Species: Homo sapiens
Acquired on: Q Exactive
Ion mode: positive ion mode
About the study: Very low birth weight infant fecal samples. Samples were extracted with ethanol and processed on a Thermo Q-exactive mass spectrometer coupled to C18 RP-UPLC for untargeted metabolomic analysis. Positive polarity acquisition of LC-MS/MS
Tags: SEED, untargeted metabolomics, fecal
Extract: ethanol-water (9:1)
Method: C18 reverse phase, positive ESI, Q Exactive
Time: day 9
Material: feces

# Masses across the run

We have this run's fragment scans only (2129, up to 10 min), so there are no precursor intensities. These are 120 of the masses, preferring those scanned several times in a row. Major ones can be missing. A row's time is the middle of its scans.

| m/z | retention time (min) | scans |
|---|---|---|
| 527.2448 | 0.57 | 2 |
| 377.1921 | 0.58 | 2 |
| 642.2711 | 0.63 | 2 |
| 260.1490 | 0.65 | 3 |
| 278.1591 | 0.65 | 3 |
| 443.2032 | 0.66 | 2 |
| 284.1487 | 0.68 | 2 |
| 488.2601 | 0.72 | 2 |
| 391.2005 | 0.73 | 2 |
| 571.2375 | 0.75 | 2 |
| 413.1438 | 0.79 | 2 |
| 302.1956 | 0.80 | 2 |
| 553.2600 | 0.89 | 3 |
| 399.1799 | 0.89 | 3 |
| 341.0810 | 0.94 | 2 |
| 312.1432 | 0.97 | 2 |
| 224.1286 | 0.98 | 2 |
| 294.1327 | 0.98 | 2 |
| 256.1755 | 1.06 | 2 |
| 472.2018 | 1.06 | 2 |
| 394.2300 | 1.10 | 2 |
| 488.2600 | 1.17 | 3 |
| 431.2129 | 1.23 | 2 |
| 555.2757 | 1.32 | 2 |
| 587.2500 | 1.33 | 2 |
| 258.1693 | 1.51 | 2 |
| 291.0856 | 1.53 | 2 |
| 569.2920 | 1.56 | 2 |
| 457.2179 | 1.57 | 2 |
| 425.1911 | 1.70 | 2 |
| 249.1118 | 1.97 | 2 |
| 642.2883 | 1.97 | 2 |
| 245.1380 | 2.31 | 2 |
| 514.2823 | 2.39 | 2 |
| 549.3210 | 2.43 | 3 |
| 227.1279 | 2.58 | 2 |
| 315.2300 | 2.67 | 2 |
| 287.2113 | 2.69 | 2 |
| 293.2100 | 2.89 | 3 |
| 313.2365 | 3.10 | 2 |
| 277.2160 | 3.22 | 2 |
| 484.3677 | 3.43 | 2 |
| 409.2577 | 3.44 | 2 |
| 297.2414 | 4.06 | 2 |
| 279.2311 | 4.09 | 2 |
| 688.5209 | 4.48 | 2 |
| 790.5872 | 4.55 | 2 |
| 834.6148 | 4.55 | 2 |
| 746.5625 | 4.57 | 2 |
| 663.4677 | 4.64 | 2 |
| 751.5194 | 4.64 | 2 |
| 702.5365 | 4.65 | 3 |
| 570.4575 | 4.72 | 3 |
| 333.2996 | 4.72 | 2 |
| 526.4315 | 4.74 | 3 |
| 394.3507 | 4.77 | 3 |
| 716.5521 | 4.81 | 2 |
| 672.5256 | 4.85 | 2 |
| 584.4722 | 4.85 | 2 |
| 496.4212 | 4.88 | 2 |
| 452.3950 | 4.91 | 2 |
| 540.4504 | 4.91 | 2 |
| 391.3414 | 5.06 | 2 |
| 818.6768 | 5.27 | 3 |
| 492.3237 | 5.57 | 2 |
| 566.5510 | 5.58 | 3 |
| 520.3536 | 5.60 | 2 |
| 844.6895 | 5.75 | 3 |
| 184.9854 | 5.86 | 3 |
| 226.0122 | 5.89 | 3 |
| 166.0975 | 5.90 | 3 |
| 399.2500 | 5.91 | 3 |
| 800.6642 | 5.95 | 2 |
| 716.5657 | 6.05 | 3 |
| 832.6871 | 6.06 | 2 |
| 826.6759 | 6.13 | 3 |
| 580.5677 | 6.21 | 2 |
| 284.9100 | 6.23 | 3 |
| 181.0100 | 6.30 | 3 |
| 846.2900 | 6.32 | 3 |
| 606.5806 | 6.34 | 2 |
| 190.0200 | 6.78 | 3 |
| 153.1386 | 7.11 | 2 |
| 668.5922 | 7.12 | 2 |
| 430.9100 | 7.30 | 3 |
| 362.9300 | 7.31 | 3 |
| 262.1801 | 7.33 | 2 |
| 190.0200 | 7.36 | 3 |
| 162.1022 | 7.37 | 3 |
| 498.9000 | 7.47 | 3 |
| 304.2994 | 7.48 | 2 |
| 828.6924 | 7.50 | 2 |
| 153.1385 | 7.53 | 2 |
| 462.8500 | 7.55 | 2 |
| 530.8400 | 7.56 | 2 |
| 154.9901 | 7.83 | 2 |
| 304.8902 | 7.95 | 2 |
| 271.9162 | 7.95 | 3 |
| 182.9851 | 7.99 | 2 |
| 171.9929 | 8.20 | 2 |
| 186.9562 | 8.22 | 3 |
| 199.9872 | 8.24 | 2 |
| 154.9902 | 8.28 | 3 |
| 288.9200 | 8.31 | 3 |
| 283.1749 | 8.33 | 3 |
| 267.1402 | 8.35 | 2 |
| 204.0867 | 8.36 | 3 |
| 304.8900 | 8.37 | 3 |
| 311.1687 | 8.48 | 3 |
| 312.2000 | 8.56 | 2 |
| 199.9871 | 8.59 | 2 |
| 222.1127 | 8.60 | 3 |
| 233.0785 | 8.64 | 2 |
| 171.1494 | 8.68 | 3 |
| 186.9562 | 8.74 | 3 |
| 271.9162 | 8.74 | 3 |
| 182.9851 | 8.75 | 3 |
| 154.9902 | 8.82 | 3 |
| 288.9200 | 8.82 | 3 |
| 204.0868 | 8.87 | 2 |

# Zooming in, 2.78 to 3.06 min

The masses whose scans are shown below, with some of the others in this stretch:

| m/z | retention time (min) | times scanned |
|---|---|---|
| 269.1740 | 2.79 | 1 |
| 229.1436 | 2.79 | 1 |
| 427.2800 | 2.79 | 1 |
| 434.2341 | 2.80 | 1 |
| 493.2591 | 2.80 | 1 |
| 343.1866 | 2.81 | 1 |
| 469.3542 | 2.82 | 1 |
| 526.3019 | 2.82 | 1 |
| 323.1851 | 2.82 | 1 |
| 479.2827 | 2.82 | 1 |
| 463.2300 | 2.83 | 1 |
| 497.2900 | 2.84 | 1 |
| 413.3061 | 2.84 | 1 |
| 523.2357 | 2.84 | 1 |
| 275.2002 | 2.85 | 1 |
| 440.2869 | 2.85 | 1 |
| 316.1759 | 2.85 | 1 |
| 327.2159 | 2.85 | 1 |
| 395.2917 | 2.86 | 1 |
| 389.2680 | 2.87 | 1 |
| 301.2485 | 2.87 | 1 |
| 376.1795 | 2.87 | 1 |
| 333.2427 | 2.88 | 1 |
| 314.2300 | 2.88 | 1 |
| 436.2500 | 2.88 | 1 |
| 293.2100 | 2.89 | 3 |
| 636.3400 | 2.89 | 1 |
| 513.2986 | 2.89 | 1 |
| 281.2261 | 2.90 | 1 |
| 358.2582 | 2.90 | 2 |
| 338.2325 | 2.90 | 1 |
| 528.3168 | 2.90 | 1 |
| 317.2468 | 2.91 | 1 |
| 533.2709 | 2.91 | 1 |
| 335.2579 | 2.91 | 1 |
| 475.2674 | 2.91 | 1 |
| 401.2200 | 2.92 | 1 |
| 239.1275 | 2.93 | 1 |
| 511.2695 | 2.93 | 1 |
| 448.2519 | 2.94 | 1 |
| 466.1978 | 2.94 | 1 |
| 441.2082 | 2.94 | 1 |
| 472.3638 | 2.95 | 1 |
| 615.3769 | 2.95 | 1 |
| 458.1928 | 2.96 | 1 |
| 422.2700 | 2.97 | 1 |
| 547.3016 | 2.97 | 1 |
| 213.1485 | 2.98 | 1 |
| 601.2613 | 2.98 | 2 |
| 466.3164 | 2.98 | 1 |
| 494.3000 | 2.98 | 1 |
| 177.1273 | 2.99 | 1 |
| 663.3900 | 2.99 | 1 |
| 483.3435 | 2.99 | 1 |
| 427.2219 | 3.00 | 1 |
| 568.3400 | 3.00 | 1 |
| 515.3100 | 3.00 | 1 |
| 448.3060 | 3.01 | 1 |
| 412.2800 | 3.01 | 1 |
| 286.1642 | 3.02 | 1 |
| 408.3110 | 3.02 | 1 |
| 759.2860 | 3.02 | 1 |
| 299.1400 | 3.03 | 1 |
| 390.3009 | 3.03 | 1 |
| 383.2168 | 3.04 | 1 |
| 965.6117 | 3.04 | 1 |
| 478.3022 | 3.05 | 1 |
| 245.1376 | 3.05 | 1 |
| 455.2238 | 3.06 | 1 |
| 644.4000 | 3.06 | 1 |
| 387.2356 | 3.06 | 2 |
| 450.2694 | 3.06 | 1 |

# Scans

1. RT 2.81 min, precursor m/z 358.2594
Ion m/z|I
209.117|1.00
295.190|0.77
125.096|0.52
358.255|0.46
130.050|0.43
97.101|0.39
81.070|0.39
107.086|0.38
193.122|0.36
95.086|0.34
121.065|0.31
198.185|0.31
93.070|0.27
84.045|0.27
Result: Best ion formula, uncertain: C19H36NO5+. A better scan would help confirm this.
Peaks:
- 81.070 = C6H9+
- 93.070 = C7H9+
- 95.086 = C7H11+
- 97.101 = C7H13+
- 107.086 = C8H11+
- 121.065 = C8H9O+
- 125.096 = C8H13O+
- 193.122 = C12H17O2+
- 198.185 = C12H24NO+
- 295.190 = C17H27O4+
- 358.255 = precursor

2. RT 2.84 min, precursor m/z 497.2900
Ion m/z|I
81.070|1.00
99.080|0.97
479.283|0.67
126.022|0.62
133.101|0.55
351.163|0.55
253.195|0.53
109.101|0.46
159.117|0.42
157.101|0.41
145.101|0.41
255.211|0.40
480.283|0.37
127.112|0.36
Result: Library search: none. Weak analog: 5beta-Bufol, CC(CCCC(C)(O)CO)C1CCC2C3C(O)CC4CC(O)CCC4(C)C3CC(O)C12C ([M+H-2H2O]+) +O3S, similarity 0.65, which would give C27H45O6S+. No confident formula. Fragments with one fitting formula: 159.117 C12H15+, 157.101 C12H13+, 145.101 C11H13+, 133.101 C10H13+, 109.101 C8H13+, 81.070 C6H9+.

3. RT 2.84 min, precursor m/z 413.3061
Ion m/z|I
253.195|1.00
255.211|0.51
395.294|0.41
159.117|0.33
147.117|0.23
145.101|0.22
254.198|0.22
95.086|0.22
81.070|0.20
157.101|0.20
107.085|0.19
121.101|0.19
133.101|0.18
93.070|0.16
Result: The ion is C27H41O3+.
Peaks:
- 81.070 = C6H9+
- 93.070 = C7H9+
- 95.086 = C7H11+
- 107.085 = C8H11+
- 121.101 = C9H13+
- 133.101 = C10H13+
- 145.101 = C11H13+
- 147.117 = C11H15+
- 157.101 = C12H13+
- 159.117 = C12H15+
- 253.195 = C19H25+
- 255.211 = C19H27+
- 395.294 = C27H39O2+ (loss of H2O)

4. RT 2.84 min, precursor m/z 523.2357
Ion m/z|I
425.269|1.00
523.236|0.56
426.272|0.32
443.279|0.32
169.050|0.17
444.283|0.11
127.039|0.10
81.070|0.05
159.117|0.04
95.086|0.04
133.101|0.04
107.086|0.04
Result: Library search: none. No confident formula. Neutral losses: SO3 to 443.279. Fragments with one fitting formula: 81.070 C6H9+.

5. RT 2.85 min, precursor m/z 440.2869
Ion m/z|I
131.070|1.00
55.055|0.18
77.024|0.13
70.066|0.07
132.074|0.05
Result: Best ion formula, uncertain: C20H42NO9+. A better scan would help confirm this.
Peaks:
- 55.055 = C4H7+
- 77.024 = C2H5O3+
- 131.070 = C6H11O3+

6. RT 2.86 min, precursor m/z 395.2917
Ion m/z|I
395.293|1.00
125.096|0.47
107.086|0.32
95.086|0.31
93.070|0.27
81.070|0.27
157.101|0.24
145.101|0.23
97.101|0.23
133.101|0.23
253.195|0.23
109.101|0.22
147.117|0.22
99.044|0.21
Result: Best ion formula, uncertain: C27H39O2+. A better scan would help confirm this.
Peaks:
- 81.070 = C6H9+
- 93.070 = C7H9+
- 95.086 = C7H11+
- 97.101 = C7H13+
- 99.044 = C5H7O2+
- 107.086 = C8H11+
- 109.101 = C8H13+
- 125.096 = C8H13O+
- 133.101 = C10H13+
- 145.101 = C11H13+
- 147.117 = C11H15+
- 157.101 = C12H13+
- 253.195 = C19H25+
- 395.293 = precursor

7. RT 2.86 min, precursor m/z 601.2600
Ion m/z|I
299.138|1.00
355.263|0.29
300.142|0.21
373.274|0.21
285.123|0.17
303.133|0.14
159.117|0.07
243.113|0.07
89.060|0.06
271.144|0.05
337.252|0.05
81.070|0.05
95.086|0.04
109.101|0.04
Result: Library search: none. No confident formula. Fragments with one fitting formula: 159.117 C12H15+, 89.060 C4H9O2+.

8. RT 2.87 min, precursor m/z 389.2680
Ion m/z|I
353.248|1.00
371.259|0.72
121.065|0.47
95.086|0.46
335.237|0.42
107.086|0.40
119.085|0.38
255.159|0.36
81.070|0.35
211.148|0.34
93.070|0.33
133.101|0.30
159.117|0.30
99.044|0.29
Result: Likely formula C24H36O4 ([M+H]+, ion C24H37O4+).
Chance of each structure for C24H36O4 [M+H]+:
- 3,12-Diketocholanic acid, CC(CCC(=O)O)C1CCC2C3CCC4CC(=O)CCC4(C)C3CC(=O)C12C: 15%
- C=C1CCC(O)(O)CC1=CC=C1CCCC2(C)C1CCC2C(C)CCC(=O)O: 3%
- none of these: 82%
Peaks:
- 81.070 = C6H9+
- 93.070 = C7H9+
- 95.086 = C7H11+
- 99.044 = C5H7O2+
- 107.086 = C8H11+
- 119.085 = C9H11+
- 121.065 = C8H9O+
- 133.101 = C10H13+
- 159.117 = C12H15+
- 211.148 = C16H19+
- 255.159 = C14H23O4+
- 335.237 = C24H31O+ (loss of 3 H2O)
- 353.248 = C24H33O2+ (loss of 2 H2O)
- 371.259 = C24H35O3+ (loss of H2O)

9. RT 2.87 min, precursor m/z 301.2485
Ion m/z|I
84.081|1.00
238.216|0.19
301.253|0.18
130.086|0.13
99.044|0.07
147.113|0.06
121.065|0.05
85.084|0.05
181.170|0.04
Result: Likely formula C16H32N2O3 ([M+H]+, ion C16H33N2O3+). Likely class: Carboxylic acids and derivatives.
Peaks:
- 84.081 = C5H10N+
- 99.044 = C5H7O2+
- 121.065 = C8H9O+
- 130.086 = C6H12NO2+
- 147.113 = C6H15N2O2+
- 181.170 = C11H21N2+
- 238.216 = C15H28NO+ (loss of CH5NO2)

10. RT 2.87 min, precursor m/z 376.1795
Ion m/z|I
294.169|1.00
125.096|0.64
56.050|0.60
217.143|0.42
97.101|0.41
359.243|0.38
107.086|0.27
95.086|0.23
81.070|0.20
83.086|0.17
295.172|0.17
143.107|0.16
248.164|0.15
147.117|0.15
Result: Likely formula C17H29NO6S ([M+H]+, ion C17H30NO6S+).
Peaks:
- 56.050 = C3H6N+
- 81.070 = C6H9+
- 83.086 = C6H11+
- 95.086 = C7H11+
- 97.101 = C7H13+
- 107.086 = C8H11+
- 125.096 = C8H13O+
- 143.107 = C8H15O2+
- 147.117 = C11H15+
- 217.143 = C11H21O4+
- 248.164 = C15H22NO2+
- 294.169 = C16H24NO4+

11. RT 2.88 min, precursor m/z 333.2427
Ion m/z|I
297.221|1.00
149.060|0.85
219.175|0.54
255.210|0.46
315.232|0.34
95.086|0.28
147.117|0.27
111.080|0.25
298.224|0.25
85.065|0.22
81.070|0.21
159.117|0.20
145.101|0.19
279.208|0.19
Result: The ion is C21H33O3+.
Peaks:
- 81.070 = C6H9+
- 85.065 = C5H9O+
- 95.086 = C7H11+
- 111.080 = C7H11O+
- 145.101 = C11H13+
- 147.117 = C11H15+
- 149.060 = C9H9O2+
- 159.117 = C12H15+
- 219.175 = C15H23O+
- 255.210 = C19H27+ (loss of C2H6O3)
- 297.221 = C21H29O+ (loss of 2 H2O)
- 315.232 = C21H31O2+ (loss of H2O)

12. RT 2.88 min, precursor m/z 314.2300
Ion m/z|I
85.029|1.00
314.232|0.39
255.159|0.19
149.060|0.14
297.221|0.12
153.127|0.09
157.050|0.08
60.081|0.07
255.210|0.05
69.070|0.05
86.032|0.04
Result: Best ion formula, uncertain: C17H32NO4+.
Peaks:
- 60.081 = C3H10N+
- 69.070 = C5H9+
- 85.029 = C4H5O2+
- 149.060 = C9H9O2+
- 153.127 = C10H17O+
- 157.050 = C7H9O4+
- 255.159 = C14H23O4+ (loss of C3H9N)
- 314.232 = precursor

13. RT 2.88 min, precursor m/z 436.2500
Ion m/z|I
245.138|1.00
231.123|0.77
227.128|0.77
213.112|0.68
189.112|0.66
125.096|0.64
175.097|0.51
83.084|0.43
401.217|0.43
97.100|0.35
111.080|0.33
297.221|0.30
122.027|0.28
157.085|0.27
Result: Likely formula C24H37NO4S ([M+H]+, ion C24H38NO4S+). A better scan would help confirm this.
Chance of each structure for C24H37NO4S [M+H]+:
- CC(=O)C1C(SCC(N)C(=O)O)CC2C3CC=C4CC(O)CCC4(C)C3CCC21C: 39%
- none of these: 61%
Peaks:
- 111.080 = C7H11O+
- 122.027 = C3H8NO2S+
- 125.096 = C8H13O+
- 157.085 = C8H13O3+
- 175.097 = C8H15O4+
- 189.112 = C9H17O4+
- 213.112 = C11H17O4+
- 227.128 = C12H19O4+
- 297.221 = C21H29O+
- 401.217 = C24H33O3S+ (loss of H2O + NH3)

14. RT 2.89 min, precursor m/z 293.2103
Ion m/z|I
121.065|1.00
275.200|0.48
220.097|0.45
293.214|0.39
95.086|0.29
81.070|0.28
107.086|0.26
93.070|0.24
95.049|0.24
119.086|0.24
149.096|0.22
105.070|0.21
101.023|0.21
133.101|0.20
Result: Likely formula C18H28O3 ([M+H]+, ion C18H29O3+).
Peaks:
- 81.070 = C6H9+
- 93.070 = C7H9+
- 95.049 = C6H7O+
- 95.086 = C7H11+
- 101.023 = C4H5O3+
- 105.070 = C8H9+
- 107.086 = C8H11+
- 119.086 = C9H11+
- 121.065 = C8H9O+
- 133.101 = C10H13+
- 149.096 = C10H13O+
- 275.200 = C18H27O2+ (loss of H2O)
- 293.214 = precursor

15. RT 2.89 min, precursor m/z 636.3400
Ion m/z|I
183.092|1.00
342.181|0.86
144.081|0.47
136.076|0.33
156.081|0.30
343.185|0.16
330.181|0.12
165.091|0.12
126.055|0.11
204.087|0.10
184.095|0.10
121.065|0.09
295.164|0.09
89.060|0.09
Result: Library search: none. No confident formula. Fragments with one fitting formula: 156.081 C11H10N+, 144.081 C10H10N+, 89.060 C4H9O2+.

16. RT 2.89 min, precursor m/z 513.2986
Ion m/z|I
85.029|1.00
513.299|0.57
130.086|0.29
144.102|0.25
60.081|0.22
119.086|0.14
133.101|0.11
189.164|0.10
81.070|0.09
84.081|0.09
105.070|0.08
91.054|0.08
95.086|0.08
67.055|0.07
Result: Best ion formula, uncertain: C26H45N2O6S+. This ion alone may not settle the call.
Peaks:
- 60.081 = C3H10N+
- 67.055 = C5H7+
- 81.070 = C6H9+
- 84.081 = C5H10N+
- 85.029 = C4H5O2+
- 91.054 = C7H7+
- 95.086 = C7H11+
- 105.070 = C8H9+
- 119.086 = C9H11+
- 130.086 = C6H12NO2+
- 133.101 = C10H13+
- 144.102 = C7H14NO2+
- 189.164 = C14H21+
- 513.299 = precursor

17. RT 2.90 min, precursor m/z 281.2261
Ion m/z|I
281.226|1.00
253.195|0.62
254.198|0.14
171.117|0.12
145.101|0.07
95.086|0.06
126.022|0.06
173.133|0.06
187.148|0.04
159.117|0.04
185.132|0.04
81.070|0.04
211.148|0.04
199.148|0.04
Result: Best ion formula, uncertain: C21H29+.
Peaks:
- 81.070 = C6H9+
- 95.086 = C7H11+
- 145.101 = C11H13+
- 159.117 = C12H15+
- 171.117 = C13H15+
- 173.133 = C13H17+
- 185.132 = C14H17+ (loss of C7H12)
- 187.148 = C14H19+ (loss of C7H10)
- 199.148 = C15H19+ (loss of C6H10)
- 211.148 = C16H19+ (loss of C5H10)
- 253.195 = C19H25+ (loss of C2H4)
- 281.226 = precursor

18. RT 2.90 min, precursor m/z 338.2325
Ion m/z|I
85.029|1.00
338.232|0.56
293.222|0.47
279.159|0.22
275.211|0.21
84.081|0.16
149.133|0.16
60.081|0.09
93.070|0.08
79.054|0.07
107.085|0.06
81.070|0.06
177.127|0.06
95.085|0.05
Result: acylcarnitine; CAR 12:3; C19H31NO4; [M+H]+. Double-bond position and branching are not determined.
Peaks:
- 60.081 = C3H10N+
- 79.054 = C6H7+
- 81.070 = C6H9+
- 84.081 = C5H10N+
- 85.029 = C4H5O2+
- 93.070 = C7H9+
- 95.085 = C7H11+
- 107.085 = C8H11+
- 149.133 = C11H17+
- 177.127 = C12H17O+
- 279.159 = C16H23O4+ (loss of C3H9N)
- 338.232 = precursor

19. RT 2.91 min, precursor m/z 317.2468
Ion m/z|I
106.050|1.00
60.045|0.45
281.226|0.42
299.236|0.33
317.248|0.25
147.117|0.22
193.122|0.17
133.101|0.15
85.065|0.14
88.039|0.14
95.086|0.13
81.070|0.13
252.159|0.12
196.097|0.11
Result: The ion is C21H33O2+.

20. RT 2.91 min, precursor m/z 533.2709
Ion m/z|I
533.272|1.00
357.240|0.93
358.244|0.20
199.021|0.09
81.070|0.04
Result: Best ion formula, uncertain: C27H42NaO9+.
Peaks:
- 81.070 = C6H9+
- 199.021 = C6H8NaO6+
- 357.240 = C21H34NaO3+
- 533.272 = precursor

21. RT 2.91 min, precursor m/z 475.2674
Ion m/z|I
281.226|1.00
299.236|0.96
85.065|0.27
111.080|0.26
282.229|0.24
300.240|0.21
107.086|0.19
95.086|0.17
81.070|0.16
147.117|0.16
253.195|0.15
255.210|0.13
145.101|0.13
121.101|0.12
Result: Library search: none. No confident formula. Neutral losses: C6H8O6 to 299.236. Fragments with one fitting formula: 147.117 C11H15+, 145.101 C11H13+, 121.101 C9H13+, 107.086 C8H11+, 95.086 C7H11+, 81.070 C6H9+.

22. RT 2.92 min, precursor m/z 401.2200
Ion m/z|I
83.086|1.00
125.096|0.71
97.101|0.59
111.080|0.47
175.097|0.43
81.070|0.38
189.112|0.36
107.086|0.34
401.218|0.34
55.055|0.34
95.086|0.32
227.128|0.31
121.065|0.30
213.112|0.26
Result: Best ion formula, uncertain: C20H33O8+.
Peaks:
- 55.055 = C4H7+
- 81.070 = C6H9+
- 83.086 = C6H11+
- 95.086 = C7H11+
- 97.101 = C7H13+
- 107.086 = C8H11+
- 111.080 = C7H11O+
- 121.065 = C8H9O+
- 125.096 = C8H13O+
- 175.097 = C8H15O4+
- 189.112 = C9H17O4+
- 213.112 = C11H17O4+
- 227.128 = C12H19O4+
- 401.218 = precursor

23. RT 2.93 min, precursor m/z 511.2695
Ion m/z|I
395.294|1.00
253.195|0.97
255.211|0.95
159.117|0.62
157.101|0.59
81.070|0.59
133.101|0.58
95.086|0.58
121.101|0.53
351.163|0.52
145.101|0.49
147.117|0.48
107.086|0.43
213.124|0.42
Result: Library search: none. No confident formula. Fragments with one fitting formula: 159.117 C12H15+, 157.101 C12H13+, 147.117 C11H15+, 145.101 C11H13+, 133.101 C10H13+, 121.101 C9H13+, 107.086 C8H11+, 95.086 C7H11+, 81.070 C6H9+.

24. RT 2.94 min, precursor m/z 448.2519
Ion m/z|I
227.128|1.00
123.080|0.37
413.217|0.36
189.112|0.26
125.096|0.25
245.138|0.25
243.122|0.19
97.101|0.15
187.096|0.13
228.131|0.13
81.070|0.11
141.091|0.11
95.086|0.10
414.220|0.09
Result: Best ion formula, uncertain: C21H38NO9+.
Peaks:
- 81.070 = C6H9+
- 95.086 = C7H11+
- 97.101 = C7H13+
- 123.080 = C8H11O+
- 125.096 = C8H13O+
- 141.091 = C8H13O2+
- 187.096 = C9H15O4+
- 189.112 = C9H17O4+
- 227.128 = C12H19O4+
- 243.122 = C12H19O5+
- 245.138 = C12H21O5+
- 413.217 = C21H33O8+ (loss of H2O + NH3)

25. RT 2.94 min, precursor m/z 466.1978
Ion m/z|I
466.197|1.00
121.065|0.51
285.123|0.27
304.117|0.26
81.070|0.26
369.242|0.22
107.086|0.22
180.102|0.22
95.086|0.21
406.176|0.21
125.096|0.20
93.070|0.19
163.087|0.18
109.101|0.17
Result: Likely formula C25H27N3O6 ([M+H]+, ion C25H28N3O6+). Likely class: Tetrapyrroles and derivatives. A better scan would help confirm this.
Chance of each structure for C25H27N3O6 [M+H]+:
- Uroerythrin, C=CC1=C(C)C(=O)N=C1C=c1[nH]c(=Cc2[nH]c(O)c(C)c2CCC(=O)O)c(CCC(=O)O)c1C: 24%
- C=CC1=C(C)C(=Cc2[nH]c(C=C3NC(=O)C(C)=C3CCC(=O)O)c(CCC(=O)O)c2C)NC1=O: 20%
- none of these: 56%
Peaks:
- 81.070 = C6H9+
- 93.070 = C7H9+
- 95.086 = C7H11+
- 107.086 = C8H11+
- 109.101 = C8H13+
- 121.065 = C8H9O+
- 125.096 = C8H13O+
- 163.087 = C9H11N2O+
- 180.102 = C10H14NO2+
- 285.123 = C16H17N2O3+
- 304.117 = C16H18NO5+
- 406.176 = C23H24N3O4+ (loss of C2H4O2)
- 466.197 = precursor

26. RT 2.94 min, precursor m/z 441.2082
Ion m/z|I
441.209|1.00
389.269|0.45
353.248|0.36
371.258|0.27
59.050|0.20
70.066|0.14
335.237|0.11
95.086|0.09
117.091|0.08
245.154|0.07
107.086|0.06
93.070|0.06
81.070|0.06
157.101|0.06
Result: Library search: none. No confident formula. Fragments with one fitting formula: 157.101 C12H13+, 107.086 C8H11+, 95.086 C7H11+, 93.070 C7H9+, 81.070 C6H9+.

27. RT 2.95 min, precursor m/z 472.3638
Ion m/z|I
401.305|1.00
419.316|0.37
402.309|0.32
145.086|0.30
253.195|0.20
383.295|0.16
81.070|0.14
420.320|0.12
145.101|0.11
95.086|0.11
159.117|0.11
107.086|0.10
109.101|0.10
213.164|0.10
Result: Likely formula C26H46O6 ([M+NH4]+, ion C26H50NO6+).
Chance of each structure for C26H46O6 [M+NH4]+:
- 27-Norcholestanehexol, CC(CCC(O)C(O)CO)C1CCC2C3C(O)CC4CC(O)CCC4(C)C3CC(O)C12C: 44%
- none of these: 56%
Peaks:
- 81.070 = C6H9+
- 95.086 = C7H11+
- 107.086 = C8H11+
- 109.101 = C8H13+
- 145.086 = C7H13O3+
- 145.101 = C11H13+
- 159.117 = C12H15+
- 213.164 = C16H21+
- 253.195 = C19H25+
- 383.295 = C26H39O2+
- 401.305 = C26H41O3+
- 419.316 = C26H43O4+ (loss of 2 H2O + NH3)

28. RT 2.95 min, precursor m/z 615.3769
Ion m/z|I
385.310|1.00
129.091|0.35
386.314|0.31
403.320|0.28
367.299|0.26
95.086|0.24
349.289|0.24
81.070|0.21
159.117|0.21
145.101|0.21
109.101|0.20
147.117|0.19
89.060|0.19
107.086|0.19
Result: Best ion formula, uncertain: C32H55O11+. A better scan would help confirm this.
Peaks:
- 81.070 = C6H9+
- 89.060 = C4H9O2+
- 95.086 = C7H11+
- 107.086 = C8H11+
- 109.101 = C8H13+
- 129.091 = C7H13O2+
- 145.101 = C11H13+
- 147.117 = C11H15+
- 159.117 = C12H15+
- 385.310 = C26H41O2+
- 403.320 = C26H43O3+

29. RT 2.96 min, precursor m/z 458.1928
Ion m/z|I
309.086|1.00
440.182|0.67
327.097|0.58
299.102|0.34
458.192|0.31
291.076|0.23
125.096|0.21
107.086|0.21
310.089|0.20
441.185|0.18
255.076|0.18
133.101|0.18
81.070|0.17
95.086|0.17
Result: Likely formula C23H27N3O7 ([M+H]+, ion C23H28N3O7+).
Peaks:
- 81.070 = C6H9+
- 95.086 = C7H11+
- 107.086 = C8H11+
- 125.096 = C8H13O+
- 133.101 = C10H13+
- 255.076 = C14H11N2O3+
- 299.102 = C16H15N2O4+
- 309.086 = C17H13N2O4+
- 327.097 = C17H15N2O5+
- 440.182 = C23H26N3O6+ (loss of H2O)
- 458.192 = precursor

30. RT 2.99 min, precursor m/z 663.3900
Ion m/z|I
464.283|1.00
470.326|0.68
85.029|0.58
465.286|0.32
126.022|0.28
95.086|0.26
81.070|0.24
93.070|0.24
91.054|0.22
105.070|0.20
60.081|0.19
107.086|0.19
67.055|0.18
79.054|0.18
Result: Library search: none. No confident formula. Fragments with one fitting formula: 107.086 C8H11+, 105.070 C8H9+, 95.086 C7H11+, 93.070 C7H9+, 91.054 C7H7+, 85.029 C4H5O2+, 81.070 C6H9+, 79.054 C6H7+, 67.055 C5H7+, 60.081 C3H10N+. Possible markers: 91.054 (benzyl or tropylium), 85.029 (the acylcarnitine marker).

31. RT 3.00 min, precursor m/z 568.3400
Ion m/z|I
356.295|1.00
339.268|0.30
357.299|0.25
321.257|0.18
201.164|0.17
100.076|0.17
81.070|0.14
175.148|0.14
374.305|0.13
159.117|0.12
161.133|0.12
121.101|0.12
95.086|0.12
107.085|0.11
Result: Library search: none. Formula candidates: C30H51NO7P+ 0.44. Fragments with one fitting formula: 161.133 C12H17+, 159.117 C12H15+, 121.101 C9H13+, 107.085 C8H11+, 95.086 C7H11+, 81.070 C6H9+.

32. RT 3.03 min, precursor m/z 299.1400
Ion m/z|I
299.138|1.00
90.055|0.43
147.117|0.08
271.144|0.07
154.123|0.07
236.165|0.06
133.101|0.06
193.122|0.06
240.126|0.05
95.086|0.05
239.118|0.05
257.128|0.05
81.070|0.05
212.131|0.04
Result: Best ion formula, uncertain: C17H19N2O3+. A better scan would help confirm this.
Peaks:
- 81.070 = C6H9+
- 90.055 = C3H8NO2+
- 95.086 = C7H11+
- 133.101 = C10H13+
- 147.117 = C11H15+
- 212.131 = C14H16N2+•
- 239.118 = C15H15N2O+ (loss of C2H4O2)
- 240.126 = C15H16N2O+•
- 257.128 = C15H17N2O2+ (loss of C2H2O)
- 271.144 = C16H19N2O2+ (loss of CO)
- 299.138 = precursor

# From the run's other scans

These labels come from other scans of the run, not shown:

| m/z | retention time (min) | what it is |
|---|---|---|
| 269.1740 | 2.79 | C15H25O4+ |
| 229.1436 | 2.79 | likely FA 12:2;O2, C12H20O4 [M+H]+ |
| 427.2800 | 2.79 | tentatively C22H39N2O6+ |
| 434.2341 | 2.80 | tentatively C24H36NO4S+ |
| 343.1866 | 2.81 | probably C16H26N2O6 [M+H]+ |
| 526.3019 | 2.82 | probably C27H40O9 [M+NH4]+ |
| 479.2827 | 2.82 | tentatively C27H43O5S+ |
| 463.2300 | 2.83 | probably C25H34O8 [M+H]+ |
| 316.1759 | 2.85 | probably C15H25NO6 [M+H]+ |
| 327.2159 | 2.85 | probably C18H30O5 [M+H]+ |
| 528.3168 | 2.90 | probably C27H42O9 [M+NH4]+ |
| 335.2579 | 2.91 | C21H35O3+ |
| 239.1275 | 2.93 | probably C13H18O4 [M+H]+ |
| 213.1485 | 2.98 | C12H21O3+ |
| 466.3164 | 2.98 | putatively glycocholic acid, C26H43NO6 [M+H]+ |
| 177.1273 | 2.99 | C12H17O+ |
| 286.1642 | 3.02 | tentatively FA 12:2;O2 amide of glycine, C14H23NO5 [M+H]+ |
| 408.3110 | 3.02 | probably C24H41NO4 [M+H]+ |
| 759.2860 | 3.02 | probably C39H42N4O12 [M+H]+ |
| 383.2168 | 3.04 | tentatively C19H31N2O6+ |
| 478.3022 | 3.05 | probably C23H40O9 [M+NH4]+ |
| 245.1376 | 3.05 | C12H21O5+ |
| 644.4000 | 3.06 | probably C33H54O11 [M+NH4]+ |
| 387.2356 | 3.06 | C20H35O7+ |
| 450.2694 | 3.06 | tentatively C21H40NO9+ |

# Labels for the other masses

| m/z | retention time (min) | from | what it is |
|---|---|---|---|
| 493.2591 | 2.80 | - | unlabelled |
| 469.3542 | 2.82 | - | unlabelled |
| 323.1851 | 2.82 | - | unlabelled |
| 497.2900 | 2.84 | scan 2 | unlabelled |
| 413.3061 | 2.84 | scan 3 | C27H41O3+ |
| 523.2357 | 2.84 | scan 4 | unlabelled |
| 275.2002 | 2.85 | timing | probably [M+H-H2O]+ of the molecule that gives 293.2100 (C18H28O3) |
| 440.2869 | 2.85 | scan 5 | tentatively C20H42NO9+ |
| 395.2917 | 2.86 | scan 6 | tentatively C27H39O2+ |
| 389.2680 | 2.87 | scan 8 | probably C24H36O4 [M+H]+ |
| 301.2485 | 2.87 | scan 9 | probably C16H32N2O3 [M+H]+ |
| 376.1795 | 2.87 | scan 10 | probably C17H29NO6S [M+H]+ |
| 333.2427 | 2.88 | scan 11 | C21H33O3+ |
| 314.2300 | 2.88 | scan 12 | tentatively C17H32NO4+ |
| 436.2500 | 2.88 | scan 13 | probably C24H37NO4S [M+H]+ |
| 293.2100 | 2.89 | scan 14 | probably C18H28O3 [M+H]+ |
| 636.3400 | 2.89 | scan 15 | unlabelled |
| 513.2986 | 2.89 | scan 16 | tentatively C26H45N2O6S+ |
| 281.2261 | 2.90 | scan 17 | tentatively C21H29+ |
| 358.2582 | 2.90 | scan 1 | tentatively C19H36NO5+ |
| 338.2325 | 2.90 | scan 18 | CAR 12:3, C19H31NO4 [M+H]+ |
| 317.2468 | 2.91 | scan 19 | probably C21H33O2+ |
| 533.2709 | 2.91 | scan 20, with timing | probably [M+Na]+ of the molecule that gives 528.3168 (C27H42O9) |
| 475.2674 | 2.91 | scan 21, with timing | probably [M+H-2H2O]+ of the molecule that gives 528.3168 (C27H42O9) |
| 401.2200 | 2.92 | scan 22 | tentatively C20H33O8+ |
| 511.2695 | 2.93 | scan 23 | unlabelled |
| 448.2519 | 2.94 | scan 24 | tentatively C21H38NO9+ |
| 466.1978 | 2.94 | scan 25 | probably C25H27N3O6 [M+H]+ |
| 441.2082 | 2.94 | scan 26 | unlabelled |
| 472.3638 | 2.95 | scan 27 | probably C26H46O6 [M+NH4]+ |
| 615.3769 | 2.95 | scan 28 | tentatively C32H55O11+ |
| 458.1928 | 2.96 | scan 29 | probably C23H27N3O7 [M+H]+ |
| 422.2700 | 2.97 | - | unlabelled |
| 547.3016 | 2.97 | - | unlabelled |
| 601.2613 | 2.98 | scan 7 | unlabelled |
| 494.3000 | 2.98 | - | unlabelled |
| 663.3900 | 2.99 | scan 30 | unlabelled |
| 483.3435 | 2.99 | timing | probably [M+NH4]+ of the molecule that gives 466.3164 (putatively glycocholic acid) |
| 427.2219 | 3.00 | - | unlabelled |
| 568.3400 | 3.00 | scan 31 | unlabelled |
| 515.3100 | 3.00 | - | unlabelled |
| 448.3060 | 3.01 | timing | probably [M+H-H2O]+ of the molecule that gives 466.3164 (putatively glycocholic acid) |
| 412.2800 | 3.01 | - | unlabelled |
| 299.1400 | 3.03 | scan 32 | tentatively C17H19N2O3+ |
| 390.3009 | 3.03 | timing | probably [M+H-H2O]+ of the molecule that gives 408.3110 (C24H41NO4) |
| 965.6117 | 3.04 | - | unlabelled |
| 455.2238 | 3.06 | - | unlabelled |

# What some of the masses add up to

- At 2.89 min, 2 masses probably come from one molecule, C18H28O3: 293.2100 [M+H]+ and 275.2002 [M+H-H2O]+.
- At 2.90 min, 3 masses probably come from one molecule, C27H42O9: 528.3168 [M+NH4]+, 533.2709 [M+Na]+ and 475.2674 [M+H-2H2O]+.
- At 2.98 min, 3 masses probably come from one molecule, putatively glycocholic acid (C26H43NO6): 466.3164 [M+H]+, 483.3435 [M+NH4]+ and 448.3060 [M+H-H2O]+.
- At 3.02 min, 2 masses probably come from one molecule, C24H41NO4: 408.3110 [M+H]+ and 390.3009 [M+H-H2O]+.